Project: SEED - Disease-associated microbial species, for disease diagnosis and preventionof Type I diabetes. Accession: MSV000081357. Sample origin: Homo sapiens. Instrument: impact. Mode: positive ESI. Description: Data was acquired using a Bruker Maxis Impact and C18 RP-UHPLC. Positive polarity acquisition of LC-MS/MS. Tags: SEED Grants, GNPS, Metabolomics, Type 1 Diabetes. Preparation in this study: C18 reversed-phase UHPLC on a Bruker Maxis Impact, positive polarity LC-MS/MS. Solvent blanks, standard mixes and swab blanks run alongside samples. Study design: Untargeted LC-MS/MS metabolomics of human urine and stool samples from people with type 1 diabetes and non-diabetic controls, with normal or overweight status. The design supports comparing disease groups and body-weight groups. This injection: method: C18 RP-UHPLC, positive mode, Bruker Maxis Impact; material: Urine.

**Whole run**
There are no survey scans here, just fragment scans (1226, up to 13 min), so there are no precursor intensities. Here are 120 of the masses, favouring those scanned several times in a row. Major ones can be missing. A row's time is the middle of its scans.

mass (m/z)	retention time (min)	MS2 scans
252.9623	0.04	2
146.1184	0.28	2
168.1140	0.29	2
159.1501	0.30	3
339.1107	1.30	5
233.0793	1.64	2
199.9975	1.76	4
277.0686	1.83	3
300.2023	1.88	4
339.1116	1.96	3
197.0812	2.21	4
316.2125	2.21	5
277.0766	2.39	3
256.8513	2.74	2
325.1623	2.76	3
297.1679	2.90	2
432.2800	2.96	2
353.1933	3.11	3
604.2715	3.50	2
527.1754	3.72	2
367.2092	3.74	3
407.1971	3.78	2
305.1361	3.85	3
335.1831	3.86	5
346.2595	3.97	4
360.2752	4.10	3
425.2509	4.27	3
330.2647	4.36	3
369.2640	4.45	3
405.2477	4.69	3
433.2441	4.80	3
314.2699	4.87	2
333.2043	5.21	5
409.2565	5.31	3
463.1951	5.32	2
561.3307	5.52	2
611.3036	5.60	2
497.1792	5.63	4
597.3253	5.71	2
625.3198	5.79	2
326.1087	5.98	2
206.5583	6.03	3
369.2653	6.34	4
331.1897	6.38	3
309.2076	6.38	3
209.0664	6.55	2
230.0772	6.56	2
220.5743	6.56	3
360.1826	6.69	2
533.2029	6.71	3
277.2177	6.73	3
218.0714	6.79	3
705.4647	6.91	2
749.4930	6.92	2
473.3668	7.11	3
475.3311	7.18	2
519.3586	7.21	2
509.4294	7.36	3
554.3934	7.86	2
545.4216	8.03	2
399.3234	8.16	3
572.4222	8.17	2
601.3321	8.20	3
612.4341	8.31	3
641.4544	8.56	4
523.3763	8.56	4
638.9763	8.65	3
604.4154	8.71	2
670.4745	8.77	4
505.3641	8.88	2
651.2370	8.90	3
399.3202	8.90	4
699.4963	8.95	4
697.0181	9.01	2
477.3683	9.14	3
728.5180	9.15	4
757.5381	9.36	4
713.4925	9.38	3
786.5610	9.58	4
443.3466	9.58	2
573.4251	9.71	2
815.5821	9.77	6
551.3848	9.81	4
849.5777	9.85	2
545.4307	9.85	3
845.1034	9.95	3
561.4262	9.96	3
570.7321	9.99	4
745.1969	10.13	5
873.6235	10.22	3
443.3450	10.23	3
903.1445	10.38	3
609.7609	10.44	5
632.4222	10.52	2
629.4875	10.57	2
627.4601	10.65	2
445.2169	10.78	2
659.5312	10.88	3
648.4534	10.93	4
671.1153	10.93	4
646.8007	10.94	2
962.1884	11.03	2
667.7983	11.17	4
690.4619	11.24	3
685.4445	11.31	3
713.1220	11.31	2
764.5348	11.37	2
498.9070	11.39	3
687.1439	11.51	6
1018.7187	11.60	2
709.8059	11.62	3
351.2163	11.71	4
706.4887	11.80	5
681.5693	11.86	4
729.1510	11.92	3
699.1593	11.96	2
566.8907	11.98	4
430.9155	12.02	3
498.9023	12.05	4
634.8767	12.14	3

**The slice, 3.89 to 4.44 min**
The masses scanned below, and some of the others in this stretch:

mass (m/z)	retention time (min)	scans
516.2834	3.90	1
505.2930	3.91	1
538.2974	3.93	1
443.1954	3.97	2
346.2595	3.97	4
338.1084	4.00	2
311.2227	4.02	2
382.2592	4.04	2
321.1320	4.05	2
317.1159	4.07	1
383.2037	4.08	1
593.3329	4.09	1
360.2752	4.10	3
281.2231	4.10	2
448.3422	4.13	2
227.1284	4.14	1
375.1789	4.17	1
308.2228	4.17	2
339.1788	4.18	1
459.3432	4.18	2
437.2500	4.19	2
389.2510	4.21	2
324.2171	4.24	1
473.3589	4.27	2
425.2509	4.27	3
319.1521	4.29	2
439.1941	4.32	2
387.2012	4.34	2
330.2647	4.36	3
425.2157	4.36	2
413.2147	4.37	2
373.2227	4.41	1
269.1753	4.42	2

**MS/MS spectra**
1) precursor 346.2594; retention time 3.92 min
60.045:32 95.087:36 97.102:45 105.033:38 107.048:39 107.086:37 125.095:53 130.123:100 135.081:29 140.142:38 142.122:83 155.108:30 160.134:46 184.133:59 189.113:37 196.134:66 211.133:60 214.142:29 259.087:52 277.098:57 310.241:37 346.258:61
Neutral losses: 2 H2O to 310.241. Peaks explained: 184.133 C10H18NO2+, 142.122 C8H16NO+, 130.123 C7H16NO+, 125.095 C8H13O+. Tentative composition C18H36NO5+.

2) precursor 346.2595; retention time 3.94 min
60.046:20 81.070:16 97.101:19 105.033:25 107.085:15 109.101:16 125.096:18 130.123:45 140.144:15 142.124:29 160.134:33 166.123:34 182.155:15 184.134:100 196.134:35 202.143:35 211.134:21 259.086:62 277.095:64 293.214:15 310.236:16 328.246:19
Neutral losses: H2O to 328.246, 2 H2O to 310.236. C18H36NO5+; most likely C18H35NO5 as [M+H]+. No structure assigned. A better scan would help confirm this.

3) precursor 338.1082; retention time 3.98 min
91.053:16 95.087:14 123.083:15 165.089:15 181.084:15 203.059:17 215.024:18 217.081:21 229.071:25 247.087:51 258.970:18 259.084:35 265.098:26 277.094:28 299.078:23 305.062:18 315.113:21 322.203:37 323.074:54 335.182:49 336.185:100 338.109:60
By mass alone: 95.087 C7H11+. No formula scored well. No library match.

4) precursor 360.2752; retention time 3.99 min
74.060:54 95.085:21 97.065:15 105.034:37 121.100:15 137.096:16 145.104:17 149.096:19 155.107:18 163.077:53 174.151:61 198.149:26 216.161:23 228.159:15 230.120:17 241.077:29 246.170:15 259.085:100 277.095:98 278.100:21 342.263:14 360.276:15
Neutral losses: H2O to 342.263. By mass alone: 74.060 C3H8NO+. No formula scored well. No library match.

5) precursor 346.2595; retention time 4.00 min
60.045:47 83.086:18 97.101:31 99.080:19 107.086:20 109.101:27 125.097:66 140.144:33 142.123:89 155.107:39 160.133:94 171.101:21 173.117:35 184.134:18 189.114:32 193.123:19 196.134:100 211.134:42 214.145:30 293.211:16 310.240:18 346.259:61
Neutral losses: 2 H2O to 310.240. Assigned product ions: 173.117 C9H17O3+, 160.133 C8H18NO2+, 155.107 C9H15O2+, 142.123 C8H16NO+, 125.097 C8H13O+, 60.045 C2H6NO+. C18H36NO5+; most likely C18H35NO5 as [M+H]+. No structure assigned.

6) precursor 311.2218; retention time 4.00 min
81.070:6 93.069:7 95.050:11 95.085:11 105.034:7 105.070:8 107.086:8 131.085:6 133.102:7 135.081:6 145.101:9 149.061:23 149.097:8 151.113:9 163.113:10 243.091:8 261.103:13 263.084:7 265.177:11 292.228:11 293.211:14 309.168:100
Neutral losses: H2O to 293.211. Assigned product ions: 293.211 C18H29O3+, 265.177 C16H25O3+, 149.061 C9H9O2+, 95.050 C6H7O+. Tentative composition C18H31O4+. Some main peaks are unassigned, so the spectrum may be mixed.

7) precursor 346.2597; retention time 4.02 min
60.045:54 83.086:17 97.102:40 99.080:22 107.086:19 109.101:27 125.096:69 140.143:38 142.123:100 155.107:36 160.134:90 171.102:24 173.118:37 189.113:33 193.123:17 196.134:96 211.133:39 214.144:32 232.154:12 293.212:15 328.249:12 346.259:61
Neutral losses: H2O to 328.249. C18H36NO5+; most likely C18H35NO5 as [M+H]+. No structure assigned.

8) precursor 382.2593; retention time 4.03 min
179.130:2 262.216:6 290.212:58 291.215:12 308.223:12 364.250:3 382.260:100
Fragment formulas: 364.250 C21H34NO4+, 308.223 C18H30NO3+, 290.212 C18H28NO2+, 262.216 C17H28NO+. C21H36NO5+; most likely C21H35NO5 as [M+H]+. No structure assigned.

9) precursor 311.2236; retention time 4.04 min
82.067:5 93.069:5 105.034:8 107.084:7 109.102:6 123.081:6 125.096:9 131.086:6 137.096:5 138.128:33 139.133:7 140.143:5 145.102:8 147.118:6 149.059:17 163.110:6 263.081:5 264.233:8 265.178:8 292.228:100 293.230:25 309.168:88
Tentative composition C18H31O4+. A better scan would help confirm this. Some main peaks are unassigned, so the spectrum may be mixed.

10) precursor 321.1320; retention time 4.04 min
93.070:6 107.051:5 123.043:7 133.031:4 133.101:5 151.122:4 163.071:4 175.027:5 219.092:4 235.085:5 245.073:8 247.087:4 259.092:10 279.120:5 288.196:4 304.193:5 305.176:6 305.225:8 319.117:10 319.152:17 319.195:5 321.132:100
Neutral losses: C2H2O to 279.120. No formula scored well. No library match.

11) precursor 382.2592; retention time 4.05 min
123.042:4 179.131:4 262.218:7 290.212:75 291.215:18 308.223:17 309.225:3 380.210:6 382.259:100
Fragments: 308.223 C18H30NO3+, 290.212 C18H28NO2+, 262.218 C17H28NO+. C21H36NO5+; most likely C21H35NO5 as [M+H]+. No structure assigned.

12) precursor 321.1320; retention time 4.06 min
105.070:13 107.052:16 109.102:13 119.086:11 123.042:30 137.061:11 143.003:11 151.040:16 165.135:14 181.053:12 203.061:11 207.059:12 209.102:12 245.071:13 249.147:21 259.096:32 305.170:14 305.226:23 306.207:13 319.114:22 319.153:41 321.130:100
No formula scored well. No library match.

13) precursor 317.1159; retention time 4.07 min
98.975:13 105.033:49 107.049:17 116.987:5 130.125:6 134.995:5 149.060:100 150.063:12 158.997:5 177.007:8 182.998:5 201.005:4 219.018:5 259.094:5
Fragment formulas: 149.060 C9H9O2+, 107.049 C7H7O+, 105.033 C7H5O+. C15H22ClO5+; most likely C15H21ClO5 as [M+H]+. No structure assigned.
Ranked candidates for C15H21ClO5 [M+H]+:
2-[2-[2-(2-chloroethoxy)ethoxy]ethoxy]ethyl benzoate, O=C(OCCOCCOCCOCCCl)c1ccccc1 (in silico), p=0.13
other, p=0.87

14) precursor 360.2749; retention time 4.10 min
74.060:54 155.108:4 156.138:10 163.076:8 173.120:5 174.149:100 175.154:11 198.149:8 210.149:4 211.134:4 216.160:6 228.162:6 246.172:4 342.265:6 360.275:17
Ranked ion formulas (unconfirmed): C19H38NO5+ 0.88. Top candidate: [M+H]+ of C19H37NO5. Assuming C19H38NO5+: assigned product ions: 174.149 C9H20NO2+, 156.138 C9H18NO+, 74.060 C3H8NO+. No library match.

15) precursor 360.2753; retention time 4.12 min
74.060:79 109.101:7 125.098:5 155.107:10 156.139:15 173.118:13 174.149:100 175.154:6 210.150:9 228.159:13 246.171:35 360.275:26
By mass alone: 74.060 C3H8NO+. Ranked ion formulas (unconfirmed): C19H38NO5+ 0.85. Top candidate: [M+H]+ of C19H37NO5. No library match.

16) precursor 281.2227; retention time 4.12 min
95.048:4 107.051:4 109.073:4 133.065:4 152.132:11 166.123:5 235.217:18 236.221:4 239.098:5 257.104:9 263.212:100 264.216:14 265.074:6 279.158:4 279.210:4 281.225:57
Assigned ions: 263.212 C16H27N2O+, 235.217 C15H27N2+, 166.123 C10H16NO+. C16H29N2O2+; most likely C16H28N2O2 as [M+H]+. No structure assigned.

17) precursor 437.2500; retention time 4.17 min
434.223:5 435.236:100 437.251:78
Tentative composition C22H38NaO7+.

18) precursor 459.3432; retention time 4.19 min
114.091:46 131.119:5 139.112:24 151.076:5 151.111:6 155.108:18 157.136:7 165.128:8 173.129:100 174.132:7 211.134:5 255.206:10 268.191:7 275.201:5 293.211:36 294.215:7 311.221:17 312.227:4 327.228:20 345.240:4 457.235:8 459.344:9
Ranked ion formulas (unconfirmed): C24H47N2O6+ 0.19. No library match.

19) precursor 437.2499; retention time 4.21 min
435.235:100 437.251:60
Tentative composition C22H38NaO7+.

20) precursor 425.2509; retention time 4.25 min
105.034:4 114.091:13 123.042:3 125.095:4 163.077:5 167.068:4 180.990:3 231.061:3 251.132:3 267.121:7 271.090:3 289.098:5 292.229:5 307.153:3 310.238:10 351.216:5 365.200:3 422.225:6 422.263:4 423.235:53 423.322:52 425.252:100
Tentative composition C18H37N2O9+. This ion alone may not settle the call.

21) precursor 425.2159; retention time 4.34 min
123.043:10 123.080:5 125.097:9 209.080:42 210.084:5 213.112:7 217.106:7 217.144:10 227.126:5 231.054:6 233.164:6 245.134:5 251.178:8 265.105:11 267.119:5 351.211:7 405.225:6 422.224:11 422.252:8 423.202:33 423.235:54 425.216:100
No formula scored well. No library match.

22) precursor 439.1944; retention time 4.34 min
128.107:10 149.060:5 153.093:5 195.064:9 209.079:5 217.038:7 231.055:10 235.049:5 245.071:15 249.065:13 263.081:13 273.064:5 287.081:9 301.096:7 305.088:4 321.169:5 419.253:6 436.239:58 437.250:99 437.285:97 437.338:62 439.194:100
Tentative composition C20H32NaO9+. This ion alone may not settle the call. Some main peaks are unassigned, so the spectrum may be mixed.

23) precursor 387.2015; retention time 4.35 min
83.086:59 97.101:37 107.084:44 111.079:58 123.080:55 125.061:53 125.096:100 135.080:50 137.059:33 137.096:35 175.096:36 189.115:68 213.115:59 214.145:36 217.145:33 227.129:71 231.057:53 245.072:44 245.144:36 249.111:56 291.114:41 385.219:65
Tentative composition C19H31O8+. This ion alone may not settle the call.

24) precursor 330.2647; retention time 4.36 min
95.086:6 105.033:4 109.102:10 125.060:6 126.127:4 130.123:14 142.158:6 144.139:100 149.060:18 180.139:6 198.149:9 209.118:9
Tentative composition C18H36NO4+. A better scan would help confirm this.

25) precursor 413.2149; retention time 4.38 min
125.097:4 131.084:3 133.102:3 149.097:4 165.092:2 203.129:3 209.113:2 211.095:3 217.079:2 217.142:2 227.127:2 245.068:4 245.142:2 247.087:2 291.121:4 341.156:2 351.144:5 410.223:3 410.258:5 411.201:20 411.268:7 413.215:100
Tentative composition C19H34NaO8+. This ion alone may not settle the call.

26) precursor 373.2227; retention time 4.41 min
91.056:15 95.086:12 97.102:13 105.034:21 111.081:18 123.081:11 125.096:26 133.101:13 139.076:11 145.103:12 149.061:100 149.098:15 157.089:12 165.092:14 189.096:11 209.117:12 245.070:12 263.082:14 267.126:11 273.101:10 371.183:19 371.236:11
Tentative composition C19H33O7+. This ion alone may not settle the call.

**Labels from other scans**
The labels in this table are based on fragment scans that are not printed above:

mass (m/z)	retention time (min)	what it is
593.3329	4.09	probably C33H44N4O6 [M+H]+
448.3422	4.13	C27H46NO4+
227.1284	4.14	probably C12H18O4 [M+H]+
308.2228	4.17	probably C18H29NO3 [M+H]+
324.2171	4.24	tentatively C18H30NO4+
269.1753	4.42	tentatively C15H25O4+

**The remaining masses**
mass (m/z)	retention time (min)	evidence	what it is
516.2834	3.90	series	probably a PEG-type polymer or detergent, in a series with steps of C2H4O
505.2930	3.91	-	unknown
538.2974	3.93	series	probably a PEG-type polymer or detergent, in a series with steps of C2H4O
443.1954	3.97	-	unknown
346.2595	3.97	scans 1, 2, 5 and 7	probably C18H35NO5 [M+H]+
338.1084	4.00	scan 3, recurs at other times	unknown (perhaps background, or a peak's tail)
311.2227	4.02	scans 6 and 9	tentatively C18H31O4+ (the spectrum may be mixed)
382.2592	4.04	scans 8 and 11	probably C21H35NO5 [M+H]+
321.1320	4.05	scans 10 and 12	unknown
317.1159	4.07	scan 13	probably C15H21ClO5 [M+H]+
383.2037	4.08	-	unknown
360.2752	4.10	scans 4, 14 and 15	unknown
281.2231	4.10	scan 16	probably C16H28N2O2 [M+H]+
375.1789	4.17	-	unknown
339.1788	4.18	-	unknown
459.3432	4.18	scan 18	unknown
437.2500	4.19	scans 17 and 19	tentatively C22H38NaO7+
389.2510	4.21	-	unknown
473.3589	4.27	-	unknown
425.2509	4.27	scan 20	tentatively C18H37N2O9+
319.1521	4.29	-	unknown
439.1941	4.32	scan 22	tentatively C20H32NaO9+ (the spectrum may be mixed)
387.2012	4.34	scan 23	tentatively C19H31O8+
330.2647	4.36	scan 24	tentatively C18H36NO4+
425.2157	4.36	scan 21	unknown
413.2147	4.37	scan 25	tentatively C19H34NaO8+
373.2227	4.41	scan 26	tentatively C19H33O7+